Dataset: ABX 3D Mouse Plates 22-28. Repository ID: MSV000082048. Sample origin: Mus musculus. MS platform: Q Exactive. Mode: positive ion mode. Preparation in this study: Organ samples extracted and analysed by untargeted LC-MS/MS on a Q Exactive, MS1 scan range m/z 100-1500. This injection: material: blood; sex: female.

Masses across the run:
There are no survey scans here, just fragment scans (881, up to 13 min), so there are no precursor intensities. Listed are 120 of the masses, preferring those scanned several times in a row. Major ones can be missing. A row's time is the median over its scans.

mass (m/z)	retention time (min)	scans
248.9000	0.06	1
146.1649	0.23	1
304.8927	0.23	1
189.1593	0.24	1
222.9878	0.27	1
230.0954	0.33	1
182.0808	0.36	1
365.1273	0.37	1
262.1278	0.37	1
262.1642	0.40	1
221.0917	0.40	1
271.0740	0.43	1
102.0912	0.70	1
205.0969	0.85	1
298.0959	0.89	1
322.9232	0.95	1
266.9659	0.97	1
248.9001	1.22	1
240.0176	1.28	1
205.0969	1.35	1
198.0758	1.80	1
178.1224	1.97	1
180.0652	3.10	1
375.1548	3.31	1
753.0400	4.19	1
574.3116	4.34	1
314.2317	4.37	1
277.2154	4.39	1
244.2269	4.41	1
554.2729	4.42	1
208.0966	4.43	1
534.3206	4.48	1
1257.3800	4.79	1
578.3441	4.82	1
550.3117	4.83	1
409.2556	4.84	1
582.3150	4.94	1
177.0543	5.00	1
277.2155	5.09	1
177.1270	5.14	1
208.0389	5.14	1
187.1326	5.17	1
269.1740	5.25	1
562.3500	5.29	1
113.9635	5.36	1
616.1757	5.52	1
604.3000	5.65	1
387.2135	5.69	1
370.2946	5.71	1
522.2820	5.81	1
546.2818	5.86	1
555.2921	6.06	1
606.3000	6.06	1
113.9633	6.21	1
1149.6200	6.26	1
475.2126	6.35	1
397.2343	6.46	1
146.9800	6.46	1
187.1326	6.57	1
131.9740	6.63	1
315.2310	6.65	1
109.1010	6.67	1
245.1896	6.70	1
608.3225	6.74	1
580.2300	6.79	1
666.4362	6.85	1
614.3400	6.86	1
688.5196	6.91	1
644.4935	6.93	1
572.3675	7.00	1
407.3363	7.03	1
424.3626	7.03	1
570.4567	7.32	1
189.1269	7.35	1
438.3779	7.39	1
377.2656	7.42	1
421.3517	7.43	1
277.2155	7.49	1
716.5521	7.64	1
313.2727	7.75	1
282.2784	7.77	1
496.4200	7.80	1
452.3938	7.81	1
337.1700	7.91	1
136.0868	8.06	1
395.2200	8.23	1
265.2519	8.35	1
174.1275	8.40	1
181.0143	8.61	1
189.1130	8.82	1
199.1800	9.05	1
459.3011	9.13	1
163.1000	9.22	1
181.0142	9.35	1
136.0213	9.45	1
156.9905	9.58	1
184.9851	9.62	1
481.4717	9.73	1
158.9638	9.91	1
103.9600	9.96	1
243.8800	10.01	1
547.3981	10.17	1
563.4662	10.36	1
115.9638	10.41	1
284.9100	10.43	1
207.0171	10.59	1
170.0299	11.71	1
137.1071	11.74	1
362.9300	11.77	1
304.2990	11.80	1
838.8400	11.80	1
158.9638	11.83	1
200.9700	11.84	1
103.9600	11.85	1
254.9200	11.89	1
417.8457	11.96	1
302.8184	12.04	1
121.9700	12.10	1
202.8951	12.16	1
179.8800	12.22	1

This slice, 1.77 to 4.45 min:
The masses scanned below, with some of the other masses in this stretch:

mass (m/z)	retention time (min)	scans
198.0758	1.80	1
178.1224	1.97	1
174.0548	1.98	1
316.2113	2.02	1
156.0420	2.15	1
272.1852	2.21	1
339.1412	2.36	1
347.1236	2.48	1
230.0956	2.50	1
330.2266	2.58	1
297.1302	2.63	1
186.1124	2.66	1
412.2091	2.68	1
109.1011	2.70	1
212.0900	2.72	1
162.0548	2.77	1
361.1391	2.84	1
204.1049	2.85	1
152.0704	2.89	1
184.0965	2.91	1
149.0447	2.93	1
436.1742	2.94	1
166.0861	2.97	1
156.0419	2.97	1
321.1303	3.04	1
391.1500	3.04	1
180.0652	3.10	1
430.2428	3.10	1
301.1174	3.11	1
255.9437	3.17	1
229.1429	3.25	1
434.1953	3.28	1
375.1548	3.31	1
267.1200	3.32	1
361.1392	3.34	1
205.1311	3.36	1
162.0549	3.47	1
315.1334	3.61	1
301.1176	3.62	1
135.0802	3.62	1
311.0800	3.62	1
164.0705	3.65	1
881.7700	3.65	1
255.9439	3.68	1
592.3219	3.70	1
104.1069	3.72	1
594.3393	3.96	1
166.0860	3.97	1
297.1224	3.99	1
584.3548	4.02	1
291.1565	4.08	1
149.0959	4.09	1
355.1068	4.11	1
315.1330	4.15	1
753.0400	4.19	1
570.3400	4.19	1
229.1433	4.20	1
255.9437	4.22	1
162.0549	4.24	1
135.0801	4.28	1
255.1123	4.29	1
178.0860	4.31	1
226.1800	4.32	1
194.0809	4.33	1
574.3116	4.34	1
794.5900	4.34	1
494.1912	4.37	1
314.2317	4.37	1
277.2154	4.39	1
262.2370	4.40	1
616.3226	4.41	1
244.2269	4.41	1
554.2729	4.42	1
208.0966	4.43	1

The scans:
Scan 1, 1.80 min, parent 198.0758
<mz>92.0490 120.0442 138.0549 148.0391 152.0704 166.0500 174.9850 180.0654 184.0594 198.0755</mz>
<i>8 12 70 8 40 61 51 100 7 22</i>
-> C9H12NO4+; most likely C9H11NO4 as [M+H]+. No structure assigned. Confidence 0.89.
Assigned peaks: 198.0755 C9H12NO4+ (precursor); 184.0594 C8H10NO4+; 180.0654 C9H10NO3+; 166.0500 C8H8NO3+; 152.0704 C8H10NO2+; 148.0391 C8H6NO2+; 138.0549 C7H8NO2+; 120.0442 C7H6NO+; 92.0490 C6H6N+

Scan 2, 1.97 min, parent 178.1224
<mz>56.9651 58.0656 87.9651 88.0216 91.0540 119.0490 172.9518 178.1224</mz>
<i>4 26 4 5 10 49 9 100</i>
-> Ion formula C11H16NO+; adduct and structure open. Confidence 1.00.
Assigned peaks: 178.1224 C11H16NO+ (precursor); 119.0490 C8H7O+; 91.0540 C7H7+; 58.0656 C3H8N+
Ranked candidates for C11H16NO [M]+: (3-formylphenyl)methyl-trimethylazanium, C[N+](C)(C)Cc1cccc(C=O)c1, p=0.29; (2-formylphenyl)methyl-trimethylazanium, C[N+](C)(C)Cc1ccccc1C=O, p=0.27; trimethyl(phenacyl)azanium, C[N+](C)(C)CC(=O)c1ccccc1, p=0.16; (4-formylphenyl)methyl-trimethylazanium, C[N+](C)(C)Cc1ccc(C=O)cc1, p=0.04; not listed, p=0.24

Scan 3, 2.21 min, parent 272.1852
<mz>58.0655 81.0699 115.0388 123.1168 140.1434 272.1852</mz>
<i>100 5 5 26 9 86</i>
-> C14H26NO4+; most likely C14H25NO4 as [M+H]+. No structure assigned. Confidence 0.98.
Assigned peaks: 272.1852 C14H26NO4+ (precursor); 140.1434 C9H18N+; 123.1168 C9H15+; 115.0388 C5H7O3+; 81.0699 C6H9+; 58.0655 C3H8N+
Ranked candidates for C14H25NO4 [M+H]+: COC(=O)CCC(=O)OC1CC(C)(C)NC(C)(C)C1, p=0.25; CC1(C)CC(OC(=O)CCCC(=O)O)CC(C)(C)N1, p=0.23; CC(CC(=O)OC1CC(C)(C)NC(C)(C)C1)C(=O)O, p=0.04; not listed, p=0.48

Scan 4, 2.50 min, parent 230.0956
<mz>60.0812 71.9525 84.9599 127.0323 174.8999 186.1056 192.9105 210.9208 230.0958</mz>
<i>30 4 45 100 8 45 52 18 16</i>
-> Ion formula C9H16N3O2S+; adduct and structure open. Confidence 1.00.
Assigned peaks: 230.0958 C9H16N3O2S+ (precursor); 186.1056 C8H16N3S+; 127.0323 C5H7N2S+; 60.0812 C3H10N+

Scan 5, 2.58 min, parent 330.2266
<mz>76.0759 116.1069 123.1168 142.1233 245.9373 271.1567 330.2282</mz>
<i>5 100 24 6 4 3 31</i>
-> C17H32NO5+; most likely C17H31NO5 as [M+H]+. No structure assigned. Confidence 0.95. Likely class: Fatty Acyls.
Assigned peaks: 330.2282 C17H32NO5+ (precursor); 142.1233 C8H16NO+; 123.1168 C9H15+; 116.1069 C6H14NO+; 76.0759 C3H10NO+
Ranked candidates for C17H31NO5 [M+H]+: COCCN1C(C)(C)CC(OC(=O)CCCC(=O)O)CC1(C)C (in silico), p=0.09; COCCN1C(C)(C)CC(OC(=O)CCC(=O)OC)CC1(C)C (in silico), p=0.06; not listed, p=0.85

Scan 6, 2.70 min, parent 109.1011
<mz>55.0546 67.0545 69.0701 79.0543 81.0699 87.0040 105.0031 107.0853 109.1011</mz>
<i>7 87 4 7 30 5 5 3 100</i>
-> Ion formula C8H13+; adduct and structure open. Confidence 1.00.
Assigned peaks: 109.1011 C8H13+ (precursor); 81.0699 C6H9+; 79.0543 C6H7+; 69.0701 C5H9+; 67.0545 C5H7+; 55.0546 C4H7+

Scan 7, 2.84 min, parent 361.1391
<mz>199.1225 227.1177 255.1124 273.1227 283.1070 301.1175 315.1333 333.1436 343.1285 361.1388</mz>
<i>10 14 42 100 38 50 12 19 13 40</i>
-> C18H21N2O6+; most likely C18H20N2O6 as [M+H]+. No structure assigned. Confidence 0.97.
Assigned peaks: 361.1388 C18H21N2O6+ (precursor); 343.1285 C18H19N2O5+; 333.1436 C17H21N2O5+; 315.1333 C17H19N2O4+; 301.1175 C16H17N2O4+; 283.1070 C16H15N2O3+; 273.1227 C15H17N2O3+; 255.1124 C15H15N2O2+; 227.1177 C14H15N2O+; 199.1225 C13H15N2+
Ranked candidates for C18H20N2O6 [M+H]+: CC1=C(CCC(=O)O)C(=Cc2[nH]c(C=O)c(C)c2CCC(=O)O)NC1=O (in silico), p=0.09; Cc1c(-c2[nH]c(C=O)c(CCC(=O)O)c2C)[nH]c(C=O)c1CCC(=O)O (in silico), p=0.03; Cc1c(C=O)[nH]c(-c2[nH]c(C=O)c(C)c2CCC(=O)O)c1CCC(=O)O (in silico), p=0.03; not listed, p=0.85

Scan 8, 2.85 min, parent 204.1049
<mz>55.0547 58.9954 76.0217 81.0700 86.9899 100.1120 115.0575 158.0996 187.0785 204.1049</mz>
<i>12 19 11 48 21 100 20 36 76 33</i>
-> Ion formula C9H18NO2S+; adduct and structure open. Confidence 1.00. Likely class: Carboxylic acids and derivatives.
Assigned peaks: 204.1049 C9H18NO2S+ (precursor); 187.0785 C9H15O2S+; 158.0996 C8H16NS+; 115.0575 C6H11S+; 100.1120 C6H14N+; 86.9899 C3H3OS+; 81.0700 C6H9+; 76.0217 C2H6NS+; 58.9954 C2H3S+; 55.0547 C4H7+

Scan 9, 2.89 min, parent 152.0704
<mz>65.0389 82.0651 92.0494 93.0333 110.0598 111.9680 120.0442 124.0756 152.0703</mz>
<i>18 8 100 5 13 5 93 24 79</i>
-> Ion formula C8H10NO2+; adduct and structure open. Confidence 1.00.
Assigned peaks: 152.0703 C8H10NO2+ (precursor); 124.0756 C7H10NO+; 120.0442 C7H6NO+; 110.0598 C6H8NO+; 93.0333 C6H5O+; 92.0494 C6H6N+; 82.0651 C5H8N+; 65.0389 C5H5+

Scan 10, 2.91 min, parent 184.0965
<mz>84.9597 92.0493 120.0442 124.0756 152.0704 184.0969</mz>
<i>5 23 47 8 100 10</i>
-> C9H14NO3+; most likely C9H13NO3 as [M+H]+. No structure assigned. Confidence 0.89.
Assigned peaks: 184.0969 C9H14NO3+ (precursor); 152.0704 C8H10NO2+; 124.0756 C7H10NO+; 120.0442 C7H6NO+; 92.0493 C6H6N+

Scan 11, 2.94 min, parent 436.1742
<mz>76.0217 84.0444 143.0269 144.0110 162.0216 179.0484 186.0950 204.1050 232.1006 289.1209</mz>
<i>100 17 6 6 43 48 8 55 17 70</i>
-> C17H30N3O8S+; most likely C17H29N3O8S as [M+H]+. No structure assigned. Confidence 0.95.
Assigned peaks: 289.1209 C12H21N2O4S+; 232.1006 C10H18NO3S+; 204.1050 C9H18NO2S+; 186.0950 C9H16NOS+; 162.0216 C5H8NO3S+; 144.0110 C5H6NO2S+; 143.0269 C5H7N2OS+; 84.0444 C4H6NO+; 76.0217 C2H6NS+

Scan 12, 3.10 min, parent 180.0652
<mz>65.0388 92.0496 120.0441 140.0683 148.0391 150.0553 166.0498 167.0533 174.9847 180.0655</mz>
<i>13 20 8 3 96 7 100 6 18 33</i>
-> Ion formula probably C9H10NO3+. Confidence 0.68.
Assigned peaks: 180.0655 C9H10NO3+ (precursor); 166.0498 C8H8NO3+; 150.0553 C8H8NO2+; 148.0391 C8H6NO2+; 120.0441 C7H6NO+; 92.0496 C6H6N+; 65.0388 C5H5+

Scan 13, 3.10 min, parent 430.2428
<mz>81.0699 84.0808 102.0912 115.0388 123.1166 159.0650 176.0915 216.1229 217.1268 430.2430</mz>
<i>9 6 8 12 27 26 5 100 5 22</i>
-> Ion formula C21H36NO8+; adduct and structure open. Confidence 0.99.
Assigned peaks: 430.2430 C21H36NO8+ (precursor); 216.1229 C10H18NO4+; 176.0915 C7H14NO4+; 159.0650 C7H11O4+; 123.1166 C9H15+; 115.0388 C5H7O3+; 102.0912 C5H12NO+; 84.0808 C5H10N+; 81.0699 C6H9+

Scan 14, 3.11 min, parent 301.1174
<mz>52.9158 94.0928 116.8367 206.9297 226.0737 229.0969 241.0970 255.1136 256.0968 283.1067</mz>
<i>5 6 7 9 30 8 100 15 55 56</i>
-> C16H17N2O4+; most likely C16H16N2O4 as [M+H]+. No structure assigned. Confidence 0.87.
Assigned peaks: 283.1067 C16H15N2O3+; 256.0968 C15H14NO3+; 241.0970 C14H13N2O2+; 229.0969 C13H13N2O2+; 226.0737 C13H10N2O2+•
Ranked candidates for C16H16N2O4 [M+H]+: C=CC1=C(C)C(=CC2=NC(=O)C(CCC(=O)O)=C2C)NC1=O, p=0.15; not listed, p=0.85

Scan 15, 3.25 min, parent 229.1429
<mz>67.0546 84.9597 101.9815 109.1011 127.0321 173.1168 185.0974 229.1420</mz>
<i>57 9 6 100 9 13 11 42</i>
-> C12H21O4+; most likely C12H20O4 as [M+H]+. No structure assigned. Confidence 0.94.
Assigned peaks: 229.1420 C12H21O4+ (precursor); 173.1168 C9H17O3+; 109.1011 C8H13+; 67.0546 C5H7+

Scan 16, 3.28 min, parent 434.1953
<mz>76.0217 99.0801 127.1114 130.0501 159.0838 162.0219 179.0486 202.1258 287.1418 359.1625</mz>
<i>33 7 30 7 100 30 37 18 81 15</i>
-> C18H32N3O7S+; most likely C18H31N3O7S as [M+H]+. No structure assigned. Confidence 0.99. Likely class: Carboxylic acids and derivatives.
Assigned peaks: 359.1625 C16H27N2O5S+; 287.1418 C13H23N2O3S+; 202.1258 C10H20NOS+; 162.0219 C5H8NO3S+; 159.0838 C8H15OS+; 130.0501 C5H8NO3+; 127.1114 C8H15O+; 99.0801 C6H11O+; 76.0217 C2H6NS+
Ranked candidates for C18H31N3O7S [M+H]+: CCCCCC(=O)CCSCC(NC(=O)CCC(N)C(=O)O)C(=O)NCC(=O)O (in silico), p=0.21; not listed, p=0.79

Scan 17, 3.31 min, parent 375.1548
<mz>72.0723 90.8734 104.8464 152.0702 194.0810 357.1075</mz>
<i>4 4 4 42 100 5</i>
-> Ion formula probably C19H23N2O6+. Confidence 0.66.
Assigned peaks: 194.0810 C10H12NO3+; 152.0702 C8H10NO2+

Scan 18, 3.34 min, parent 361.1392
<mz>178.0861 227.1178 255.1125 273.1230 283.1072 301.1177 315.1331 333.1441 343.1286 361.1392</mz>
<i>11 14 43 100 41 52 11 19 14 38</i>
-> C18H21N2O6+; most likely C18H20N2O6 as [M+H]+. No structure assigned. Confidence 0.97.
Assigned peaks: 361.1392 C18H21N2O6+ (precursor); 343.1286 C18H19N2O5+; 333.1441 C17H21N2O5+; 315.1331 C17H19N2O4+; 301.1177 C16H17N2O4+; 283.1072 C16H15N2O3+; 273.1230 C15H17N2O3+; 255.1125 C15H15N2O2+; 227.1178 C14H15N2O+; 178.0861 C10H12NO2+
Ranked candidates for C18H20N2O6 [M+H]+: CC1=C(CCC(=O)O)C(=Cc2[nH]c(C=O)c(C)c2CCC(=O)O)NC1=O (in silico), p=0.09; Cc1c(-c2[nH]c(C=O)c(CCC(=O)O)c2C)[nH]c(C=O)c1CCC(=O)O (in silico), p=0.03; Cc1c(C=O)[nH]c(-c2[nH]c(C=O)c(C)c2CCC(=O)O)c1CCC(=O)O (in silico), p=0.03; not listed, p=0.85

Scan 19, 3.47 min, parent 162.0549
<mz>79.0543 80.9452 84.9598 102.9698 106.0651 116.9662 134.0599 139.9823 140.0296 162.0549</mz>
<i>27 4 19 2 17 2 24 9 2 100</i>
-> Ion formula C9H8NO2+; adduct and structure open. Confidence 1.00.
Assigned peaks: 162.0549 C9H8NO2+ (precursor); 134.0599 C8H8NO+; 106.0651 C7H8N+; 79.0543 C6H7+

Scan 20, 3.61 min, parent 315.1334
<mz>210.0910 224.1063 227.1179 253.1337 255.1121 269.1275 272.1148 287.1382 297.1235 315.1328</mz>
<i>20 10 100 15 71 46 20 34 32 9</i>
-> C17H19N2O4+; most likely C17H18N2O4 as [M+H]+. No structure assigned. Confidence 0.94. Likely class: Tetrapyrroles and derivatives.
Assigned peaks: 315.1328 C17H19N2O4+ (precursor); 297.1235 C17H17N2O3+; 287.1382 C16H19N2O3+; 272.1148 C15H16N2O3+•; 269.1275 C16H17N2O2+; 255.1121 C15H15N2O2+; 253.1337 C16H17N2O+; 227.1179 C14H15N2O+; 224.1063 C15H14NO+; 210.0910 C14H12NO+
Ranked candidates for C17H18N2O4 [M+H]+: C=CC1=C(C)C(=O)NC1=Cc1[nH]c(C=O)c(CCC(=O)O)c1C, p=0.18; C=CC1=C(C)C(=Cc2[nH]c(C=O)c(CCC(=O)O)c2C)NC1=O, p=0.09; not listed, p=0.73

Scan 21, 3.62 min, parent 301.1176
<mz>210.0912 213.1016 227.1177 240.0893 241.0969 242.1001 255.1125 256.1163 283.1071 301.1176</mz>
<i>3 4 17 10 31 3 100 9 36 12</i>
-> C16H17N2O4+; most likely C16H16N2O4 as [M+H]+. No structure assigned. Confidence 0.86.
Assigned peaks: 301.1176 C16H17N2O4+ (precursor); 283.1071 C16H15N2O3+; 255.1125 C15H15N2O2+; 241.0969 C14H13N2O2+; 227.1177 C14H15N2O+
Ranked candidates for C16H16N2O4 [M+H]+: C=CC1=C(C)C(=CC2=C(C)C(=CCC(=O)O)C(=O)N2)NC1=O (in silico), p=0.05; C=CC1=C(C)C(=O)NC1=CC1=C(C)C(=CCC(=O)O)C(=O)N1 (in silico), p=0.05; not listed, p=0.90

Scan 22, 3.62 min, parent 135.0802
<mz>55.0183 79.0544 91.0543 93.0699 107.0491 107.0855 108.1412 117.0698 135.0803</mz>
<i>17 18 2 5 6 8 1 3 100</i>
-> Ion formula C9H11O+; adduct and structure open. Confidence 1.00.
Assigned peaks: 135.0803 C9H11O+ (precursor); 117.0698 C9H9+; 107.0855 C8H11+; 107.0491 C7H7O+; 93.0699 C7H9+; 91.0543 C7H7+; 79.0544 C6H7+; 55.0183 C3H3O+
Ranked candidates for C9H12O2 [M+H-H2O]+: 3a-hydroxy-5,6,7,7a-tetrahydro-4H-inden-1-one, O=C1C=CC2(O)CCCCC12, p=0.05; 7-hydroxy-3a,4,5,6,7,7a-hexahydroinden-1-one, O=C1C=CC2CCCC(O)C12, p=0.03; 3-(cyclohexen-1-yl)prop-2-enoic acid, O=C(O)C=CC1=CCCCC1, p=0.03; not listed, p=0.89

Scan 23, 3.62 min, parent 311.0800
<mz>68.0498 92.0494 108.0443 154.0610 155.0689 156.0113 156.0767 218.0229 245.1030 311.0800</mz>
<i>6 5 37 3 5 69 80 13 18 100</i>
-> Level 2: Sulfadimethoxine | C12H14N4O4S | [M+H]+ | COc1cc(NS(=O)(=O)c2ccc(N)cc2)nc(OC)n1 Alternative with the same formula: Sulfadoxine (COc1ncnc(NS(=O)(=O)c2ccc(N)cc2)c1OC). (Benzenoids > Benzene and substituted derivatives).
Assigned peaks: 311.0800 C12H15N4O4S+ (precursor); 245.1030 C12H13N4O2+; 218.0229 C6H8N3O4S+; 156.0767 C6H10N3O2+; 156.0113 C6H6NO2S+; 154.0610 C6H8N3O2+; 108.0443 C6H6NO+; 92.0494 C6H6N+

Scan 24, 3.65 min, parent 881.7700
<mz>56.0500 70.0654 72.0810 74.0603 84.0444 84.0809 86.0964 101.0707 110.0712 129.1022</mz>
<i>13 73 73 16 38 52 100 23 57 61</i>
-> Fragments with one fitting formula: 129.1022 C6H13N2O+, 110.0712 C5H8N3+, 101.0707 C4H9N2O+, 86.0964 C5H12N+, 84.0809 C5H10N+, 84.0444 C4H6NO+, 74.0603 C3H8NO+, 72.0810 C4H10N+, 70.0654 C4H8N+, 56.0500 C3H6N+.

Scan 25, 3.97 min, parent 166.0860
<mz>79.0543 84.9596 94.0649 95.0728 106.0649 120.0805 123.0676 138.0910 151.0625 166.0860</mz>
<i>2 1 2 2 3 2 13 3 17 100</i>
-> C9H12NO2+; most likely C9H11NO2 as [M+H]+. No structure assigned. Confidence 0.75.
Assigned peaks: 166.0860 C9H12NO2+ (precursor); 151.0625 C8H9NO2+•; 138.0910 C8H12NO+; 123.0676 C7H9NO+•; 120.0805 C8H10N+; 106.0649 C7H8N+; 94.0649 C6H8N+; 79.0543 C6H7+

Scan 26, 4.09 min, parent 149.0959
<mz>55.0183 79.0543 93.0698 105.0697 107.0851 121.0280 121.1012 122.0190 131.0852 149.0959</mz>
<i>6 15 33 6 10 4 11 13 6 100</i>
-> Ion formula C10H13O+; adduct and structure open. Confidence 1.00.
Assigned peaks: 149.0959 C10H13O+ (precursor); 131.0852 C10H11+; 121.1012 C9H13+; 107.0851 C8H11+; 105.0697 C8H9+; 93.0698 C7H9+; 79.0543 C6H7+; 55.0183 C3H3O+
Ranked candidates for C10H14O2 [M+H-H2O]+: 4-cyclohexa-1,5-dien-1-ylbutanoic acid, O=C(O)CCCC1=CCCC=C1, p=0.04; not listed, p=0.96

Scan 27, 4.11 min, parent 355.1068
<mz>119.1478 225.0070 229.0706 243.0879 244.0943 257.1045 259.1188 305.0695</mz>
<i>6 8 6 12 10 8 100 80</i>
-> C14H19N4O5S+; most likely C14H18N4O5S as [M+H]+. No structure assigned. Confidence 0.94.
Assigned peaks: 305.0695 C13H13N4O3S+; 259.1188 C13H15N4O2+; 244.0943 C12H12N4O2+•; 243.0879 C12H11N4O2+; 225.0070 C7H5N4O3S+

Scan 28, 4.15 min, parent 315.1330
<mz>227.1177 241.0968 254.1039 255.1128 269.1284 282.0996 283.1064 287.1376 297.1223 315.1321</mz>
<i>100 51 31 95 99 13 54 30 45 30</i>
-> C17H19N2O4+; most likely C17H18N2O4 as [M+H]+. No structure assigned. Confidence 0.90.
Assigned peaks: 315.1321 C17H19N2O4+ (precursor); 297.1223 C17H17N2O3+; 287.1376 C16H19N2O3+; 283.1064 C16H15N2O3+; 282.0996 C16H14N2O3+•; 269.1284 C16H17N2O2+; 255.1128 C15H15N2O2+; 254.1039 C15H14N2O2+•; 241.0968 C14H13N2O2+; 227.1177 C14H15N2O+
Ranked candidates for C17H18N2O4 [M+H]+: C=CC1=C(C)C(=O)NC1=Cc1[nH]c(C=O)c(CCC(=O)O)c1C, p=0.18; C=CC1=C(C)C(=Cc2[nH]c(C=O)c(CCC(=O)O)c2C)NC1=O, p=0.09; not listed, p=0.73

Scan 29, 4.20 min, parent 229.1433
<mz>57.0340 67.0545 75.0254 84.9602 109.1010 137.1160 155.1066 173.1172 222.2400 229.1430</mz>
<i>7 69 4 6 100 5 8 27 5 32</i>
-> C12H21O4+; most likely C12H20O4 as [M+H]+. No structure assigned. Confidence 0.97.
Assigned peaks: 229.1430 C12H21O4+ (precursor); 173.1172 C9H17O3+; 155.1066 C9H15O2+; 109.1010 C8H13+; 67.0545 C5H7+; 57.0340 C3H5O+

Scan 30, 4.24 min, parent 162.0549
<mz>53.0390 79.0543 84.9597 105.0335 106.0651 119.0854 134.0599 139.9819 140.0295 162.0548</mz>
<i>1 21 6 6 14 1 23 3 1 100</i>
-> Ion formula C9H8NO2+; adduct and structure open. Confidence 1.00.
Assigned peaks: 162.0548 C9H8NO2+ (precursor); 134.0599 C8H8NO+; 106.0651 C7H8N+; 105.0335 C7H5O+; 79.0543 C6H7+; 53.0390 C4H5+

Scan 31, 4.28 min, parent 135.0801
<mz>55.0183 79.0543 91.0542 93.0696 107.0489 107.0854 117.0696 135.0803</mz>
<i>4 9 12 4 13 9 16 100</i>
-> Ion formula C9H11O+; adduct and structure open. Confidence 1.00.
Assigned peaks: 135.0803 C9H11O+ (precursor); 117.0696 C9H9+; 107.0854 C8H11+; 107.0489 C7H7O+; 93.0696 C7H9+; 91.0542 C7H7+; 79.0543 C6H7+; 55.0183 C3H3O+

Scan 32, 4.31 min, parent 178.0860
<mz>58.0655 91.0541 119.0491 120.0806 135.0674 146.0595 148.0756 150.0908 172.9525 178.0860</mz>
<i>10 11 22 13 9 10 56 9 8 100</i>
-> Ion formula C10H12NO2+; adduct and structure open. Confidence 0.94.
Assigned peaks: 178.0860 C10H12NO2+ (precursor); 150.0908 C9H12NO+; 148.0756 C9H10NO+; 146.0595 C9H8NO+; 135.0674 C8H9NO+•; 120.0806 C8H10N+; 119.0491 C8H7O+; 91.0541 C7H7+; 58.0655 C3H8N+

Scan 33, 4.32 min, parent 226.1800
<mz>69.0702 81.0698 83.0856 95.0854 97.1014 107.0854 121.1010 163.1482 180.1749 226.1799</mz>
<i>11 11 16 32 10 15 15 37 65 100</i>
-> Ion formula C13H24NO2+; adduct and structure open. Confidence 1.00.
Assigned peaks: 226.1799 C13H24NO2+ (precursor); 180.1749 C12H22N+; 163.1482 C12H19+; 121.1010 C9H13+; 107.0854 C8H11+; 97.1014 C7H13+; 95.0854 C7H11+; 83.0856 C6H11+; 81.0698 C6H9+; 69.0702 C5H9+

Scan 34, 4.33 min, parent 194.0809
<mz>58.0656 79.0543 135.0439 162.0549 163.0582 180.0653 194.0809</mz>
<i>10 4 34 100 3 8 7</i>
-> C10H12NO3+; most likely C10H11NO3 as [M+H]+. No structure assigned. Confidence 0.84.
Assigned peaks: 194.0809 C10H12NO3+ (precursor); 180.0653 C9H10NO3+; 162.0549 C9H8NO2+; 135.0439 C8H7O2+; 79.0543 C6H7+; 58.0656 C3H8N+

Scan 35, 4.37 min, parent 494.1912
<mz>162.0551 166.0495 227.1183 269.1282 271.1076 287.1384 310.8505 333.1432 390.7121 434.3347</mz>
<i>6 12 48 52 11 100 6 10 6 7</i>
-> Ion formula probably C21H33N3NaO7S+. Another ion of the same compound would help confirm this. Confidence 0.70.
Assigned peaks: 333.1432 C17H21N2O5+; 287.1384 C16H19N2O3+; 166.0495 C8H8NO3+; 162.0551 C9H8NO2+

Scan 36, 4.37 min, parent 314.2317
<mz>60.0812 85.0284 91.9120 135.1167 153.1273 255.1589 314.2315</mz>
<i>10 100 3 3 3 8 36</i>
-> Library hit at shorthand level: CAR 10:1 | C17H32NO4 | [M]+. Class: acylcarnitine.
Assigned peaks: 314.2315 C17H32NO4+ (precursor); 255.1589 C14H23O4+; 153.1273 C10H17O+; 135.1167 C10H15+; 85.0284 C4H5O2+; 60.0812 C3H10N+

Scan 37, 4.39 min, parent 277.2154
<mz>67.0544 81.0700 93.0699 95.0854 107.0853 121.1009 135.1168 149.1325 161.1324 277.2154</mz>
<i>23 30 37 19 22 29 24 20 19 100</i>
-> Ion formula C18H29O2+; adduct and structure open. Confidence 1.00.
Assigned peaks: 277.2154 C18H29O2+ (precursor); 161.1324 C12H17+; 149.1325 C11H17+; 135.1168 C10H15+; 121.1009 C9H13+; 107.0853 C8H11+; 95.0854 C7H11+; 93.0699 C7H9+; 81.0700 C6H9+; 67.0544 C5H7+

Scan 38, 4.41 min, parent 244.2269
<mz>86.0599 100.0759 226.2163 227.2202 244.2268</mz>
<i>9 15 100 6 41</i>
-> C14H30NO2+; most likely C14H29NO2 as [M+H]+. No structure assigned. Confidence 0.95.
Assigned peaks: 244.2268 C14H30NO2+ (precursor); 226.2163 C14H28NO+; 100.0759 C5H10NO+; 86.0599 C4H8NO+

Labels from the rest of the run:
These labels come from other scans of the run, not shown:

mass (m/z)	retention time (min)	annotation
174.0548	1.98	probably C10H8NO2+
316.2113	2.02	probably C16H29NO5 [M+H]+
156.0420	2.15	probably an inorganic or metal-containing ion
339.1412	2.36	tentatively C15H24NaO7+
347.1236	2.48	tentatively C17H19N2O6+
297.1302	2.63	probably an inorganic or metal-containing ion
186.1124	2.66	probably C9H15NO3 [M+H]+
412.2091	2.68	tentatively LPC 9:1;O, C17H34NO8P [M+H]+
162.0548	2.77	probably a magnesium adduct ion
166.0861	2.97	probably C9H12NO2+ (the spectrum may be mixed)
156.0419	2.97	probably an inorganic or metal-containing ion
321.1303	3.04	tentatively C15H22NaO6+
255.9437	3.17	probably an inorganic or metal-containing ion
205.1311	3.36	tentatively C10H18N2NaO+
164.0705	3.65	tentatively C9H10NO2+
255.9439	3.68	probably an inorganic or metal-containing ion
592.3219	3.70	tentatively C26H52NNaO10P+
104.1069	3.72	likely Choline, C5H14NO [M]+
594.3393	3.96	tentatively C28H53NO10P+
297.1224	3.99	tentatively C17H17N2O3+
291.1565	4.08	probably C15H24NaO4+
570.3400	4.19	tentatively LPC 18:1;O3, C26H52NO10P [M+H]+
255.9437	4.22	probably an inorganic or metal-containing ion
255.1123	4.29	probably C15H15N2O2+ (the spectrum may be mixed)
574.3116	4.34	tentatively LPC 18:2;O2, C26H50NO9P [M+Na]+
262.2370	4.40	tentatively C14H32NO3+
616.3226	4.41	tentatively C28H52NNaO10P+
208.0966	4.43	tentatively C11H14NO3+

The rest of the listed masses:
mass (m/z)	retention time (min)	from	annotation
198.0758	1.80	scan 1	probably C9H11NO4 [M+H]+
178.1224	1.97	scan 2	C11H16NO+
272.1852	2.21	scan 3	probably C14H25NO4 [M+H]+
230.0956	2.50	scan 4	C9H16N3O2S+
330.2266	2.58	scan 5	probably C17H31NO5 [M+H]+
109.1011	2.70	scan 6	C8H13+
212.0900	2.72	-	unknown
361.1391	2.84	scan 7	probably C18H20N2O6 [M+H]+
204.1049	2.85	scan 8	C9H18NO2S+
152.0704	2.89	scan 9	C8H10NO2+
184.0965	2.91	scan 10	probably C9H13NO3 [M+H]+
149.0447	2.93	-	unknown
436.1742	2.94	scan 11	probably C17H29N3O8S [M+H]+
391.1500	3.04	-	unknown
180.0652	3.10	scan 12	tentatively C9H10NO3+
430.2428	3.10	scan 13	C21H36NO8+
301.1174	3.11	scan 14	probably C16H16N2O4 [M+H]+
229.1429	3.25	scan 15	probably C12H20O4 [M+H]+
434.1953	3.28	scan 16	probably C18H31N3O7S [M+H]+
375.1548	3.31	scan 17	tentatively C19H23N2O6+
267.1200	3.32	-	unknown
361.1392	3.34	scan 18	probably C18H20N2O6 [M+H]+
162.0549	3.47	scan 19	C9H8NO2+
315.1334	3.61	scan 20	probably C17H18N2O4 [M+H]+
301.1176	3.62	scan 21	probably C16H16N2O4 [M+H]+
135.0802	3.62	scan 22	C9H11O+
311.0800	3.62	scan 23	putatively Sulfadimethoxine or an isomer, C12H14N4O4S [M+H]+, often an added standard
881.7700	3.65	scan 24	unknown
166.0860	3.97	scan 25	probably C9H11NO2 [M+H]+
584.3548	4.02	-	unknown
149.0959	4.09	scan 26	C10H13O+
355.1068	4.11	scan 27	probably C14H18N4O5S [M+H]+
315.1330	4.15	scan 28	probably C17H18N2O4 [M+H]+
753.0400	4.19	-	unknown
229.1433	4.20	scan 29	probably C12H20O4 [M+H]+
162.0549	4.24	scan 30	C9H8NO2+
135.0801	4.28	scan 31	C9H11O+
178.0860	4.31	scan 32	C10H12NO2+
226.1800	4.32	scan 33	C13H24NO2+
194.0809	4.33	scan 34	probably C10H11NO3 [M+H]+
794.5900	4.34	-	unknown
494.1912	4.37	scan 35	tentatively C21H33N3NaO7S+
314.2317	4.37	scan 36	putatively CAR 10:1, C17H32NO4 [M]+
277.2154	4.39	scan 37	C18H29O2+
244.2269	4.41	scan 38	probably C14H29NO2 [M+H]+
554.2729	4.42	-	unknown